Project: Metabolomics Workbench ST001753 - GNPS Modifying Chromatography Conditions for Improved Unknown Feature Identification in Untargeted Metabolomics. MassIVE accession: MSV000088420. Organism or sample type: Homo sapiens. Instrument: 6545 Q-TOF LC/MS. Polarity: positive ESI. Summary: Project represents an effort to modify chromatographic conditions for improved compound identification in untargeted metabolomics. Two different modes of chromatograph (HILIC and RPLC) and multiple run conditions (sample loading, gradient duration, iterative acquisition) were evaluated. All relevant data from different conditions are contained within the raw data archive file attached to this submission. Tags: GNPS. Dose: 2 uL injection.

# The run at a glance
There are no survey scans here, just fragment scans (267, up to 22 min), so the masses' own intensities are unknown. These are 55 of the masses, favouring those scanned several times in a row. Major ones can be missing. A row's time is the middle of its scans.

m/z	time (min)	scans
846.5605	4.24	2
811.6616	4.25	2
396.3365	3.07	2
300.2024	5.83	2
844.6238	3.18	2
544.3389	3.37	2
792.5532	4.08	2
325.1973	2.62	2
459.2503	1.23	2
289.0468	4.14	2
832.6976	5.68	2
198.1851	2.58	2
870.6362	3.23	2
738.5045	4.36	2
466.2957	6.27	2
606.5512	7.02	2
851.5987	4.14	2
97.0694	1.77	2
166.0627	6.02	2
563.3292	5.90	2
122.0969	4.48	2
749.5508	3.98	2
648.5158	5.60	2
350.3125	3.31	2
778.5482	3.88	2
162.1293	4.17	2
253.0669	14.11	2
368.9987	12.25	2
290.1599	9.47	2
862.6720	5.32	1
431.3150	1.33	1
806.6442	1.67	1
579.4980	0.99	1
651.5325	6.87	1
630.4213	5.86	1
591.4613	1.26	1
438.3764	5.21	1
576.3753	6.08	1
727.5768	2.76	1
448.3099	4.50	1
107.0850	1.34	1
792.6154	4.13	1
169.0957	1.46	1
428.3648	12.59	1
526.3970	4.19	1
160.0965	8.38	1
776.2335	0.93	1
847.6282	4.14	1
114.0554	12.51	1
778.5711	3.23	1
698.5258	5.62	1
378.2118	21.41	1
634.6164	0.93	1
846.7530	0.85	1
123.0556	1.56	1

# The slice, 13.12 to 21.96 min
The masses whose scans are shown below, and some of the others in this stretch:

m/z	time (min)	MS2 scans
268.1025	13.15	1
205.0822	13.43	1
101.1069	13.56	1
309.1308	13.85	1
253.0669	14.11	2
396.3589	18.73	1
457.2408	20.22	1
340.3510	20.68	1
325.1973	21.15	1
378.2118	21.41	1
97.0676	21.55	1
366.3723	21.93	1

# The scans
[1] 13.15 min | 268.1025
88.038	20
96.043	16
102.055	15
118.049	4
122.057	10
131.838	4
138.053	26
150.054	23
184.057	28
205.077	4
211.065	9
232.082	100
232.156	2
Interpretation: Tentative composition C9H18NO8+.
Structure candidates for C9H17NO8 [M+H]+, most likely first:
- Neuraminic acid, NC1C(O)CC(O)(C(=O)O)OC1C(O)C(O)CO (0.36)
- 5-amino-4,6,7,8,9-pentahydroxy-2-oxononanoic acid, NC(C(O)CC(=O)C(=O)O)C(O)C(O)C(O)CO (0.12)
- not listed (0.52)
Peak assignments:
- m/z 88.038 C3H6NO2+ loss of C6H12O6
- m/z 96.043 C5H6NO+
- m/z 102.055 C4H8NO2+ loss of C5H10O6
- m/z 118.049 C4H8NO3+ loss of C5H10O5
- m/z 150.054 C8H8NO2+
- m/z 232.082 C9H14NO6+ loss of 2 H2O

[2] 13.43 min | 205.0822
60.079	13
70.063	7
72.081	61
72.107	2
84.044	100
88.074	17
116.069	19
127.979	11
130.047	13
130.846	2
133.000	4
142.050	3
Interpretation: Tentative composition C7H13N2O5+. This spectrum alone may not be enough to confirm it.
Peak assignments:
- m/z 72.081 C4H10N+ loss of C3H3NO5
- m/z 84.044 C4H6NO+ loss of C3H7NO4

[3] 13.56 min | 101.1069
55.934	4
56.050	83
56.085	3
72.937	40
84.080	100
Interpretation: C5H13N2+; most likely C5H12N2 as [M+H]+. No structure assigned.
Structure candidates for C5H12N2 [M+H]+, most likely first:
- NCC1CCCN1 (0.26)
- piperidin-4-amine, NC1CCNCC1 (0.10)
- not listed (0.64)
Peak assignments:
- m/z 56.050 C3H6N+ loss of C2H7N
- m/z 84.080 C5H10N+ loss of NH3

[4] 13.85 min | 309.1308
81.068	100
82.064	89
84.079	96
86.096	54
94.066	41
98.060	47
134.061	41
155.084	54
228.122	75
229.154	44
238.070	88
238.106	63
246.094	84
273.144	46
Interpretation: Fragments with one fitting formula: 94.066 C6H8N+, 86.096 C5H12N+. Possible markers: 86.096 (leucine or isoleucine immonium).

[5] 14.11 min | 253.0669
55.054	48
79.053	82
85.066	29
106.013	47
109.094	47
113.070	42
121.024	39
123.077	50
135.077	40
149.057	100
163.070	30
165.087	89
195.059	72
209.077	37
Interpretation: Neutral losses: CO2 to 209.077, C5H8O4 to 121.024. Fragments with one fitting formula: 55.054 C4H7+.

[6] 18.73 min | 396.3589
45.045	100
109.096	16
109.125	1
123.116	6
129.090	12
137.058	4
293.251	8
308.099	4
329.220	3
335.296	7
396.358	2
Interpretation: Fragments with one fitting formula: 123.116 C9H15+. Formula candidates: C23H46N3O2+ 0.40.

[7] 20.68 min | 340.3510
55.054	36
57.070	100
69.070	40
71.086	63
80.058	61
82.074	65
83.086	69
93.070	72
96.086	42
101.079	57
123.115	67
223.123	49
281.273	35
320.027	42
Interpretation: Fragments with one fitting formula: 93.070 C7H9+, 83.086 C6H11+, 71.086 C5H11+, 69.070 C5H9+, 57.070 C4H9+, 55.054 C4H7+.

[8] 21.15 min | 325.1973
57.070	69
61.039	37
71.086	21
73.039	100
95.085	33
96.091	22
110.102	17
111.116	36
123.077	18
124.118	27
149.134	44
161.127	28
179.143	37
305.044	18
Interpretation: Fragments with one fitting formula: 111.116 C8H15+, 95.085 C7H11+, 73.039 C2H5N2O+, 71.086 C5H11+, 57.070 C4H9+.

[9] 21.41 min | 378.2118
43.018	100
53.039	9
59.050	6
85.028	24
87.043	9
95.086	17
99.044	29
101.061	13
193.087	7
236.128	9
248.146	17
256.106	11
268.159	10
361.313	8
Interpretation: Fragments with one fitting formula: 95.086 C7H11+, 87.043 C4H7O2+, 85.028 C4H5O2+, 59.050 C3H7O+, 53.039 C4H5+, 43.018 C2H3O+.

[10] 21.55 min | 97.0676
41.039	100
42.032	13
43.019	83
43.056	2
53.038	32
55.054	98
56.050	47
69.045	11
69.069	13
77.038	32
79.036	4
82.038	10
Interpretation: No confident match or formula.

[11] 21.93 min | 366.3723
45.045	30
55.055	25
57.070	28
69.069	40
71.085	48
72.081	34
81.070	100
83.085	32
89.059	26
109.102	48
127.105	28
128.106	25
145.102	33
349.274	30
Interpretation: Formula candidates: C24H48NO+ 0.65. If right, neutral C24H47NO, [M+H]+. Assuming C24H48NO+: peaks explained: 128.106 C7H14NO+, 109.102 C8H13+, 83.085 C6H11+, 81.070 C6H9+, 72.081 C4H10N+, 71.085 C5H11+, 69.069 C5H9+, 57.070 C4H9+, 55.055 C4H7+.

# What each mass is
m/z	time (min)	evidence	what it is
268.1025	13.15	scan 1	tentatively C9H18NO8+
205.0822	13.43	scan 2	tentatively C7H13N2O5+
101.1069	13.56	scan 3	probably C5H12N2 [M+H]+
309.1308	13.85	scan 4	not assigned
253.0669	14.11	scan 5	not assigned
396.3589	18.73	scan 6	not assigned
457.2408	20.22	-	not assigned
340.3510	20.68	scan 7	not assigned
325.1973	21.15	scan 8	not assigned
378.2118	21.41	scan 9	not assigned
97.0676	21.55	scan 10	not assigned
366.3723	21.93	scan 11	not assigned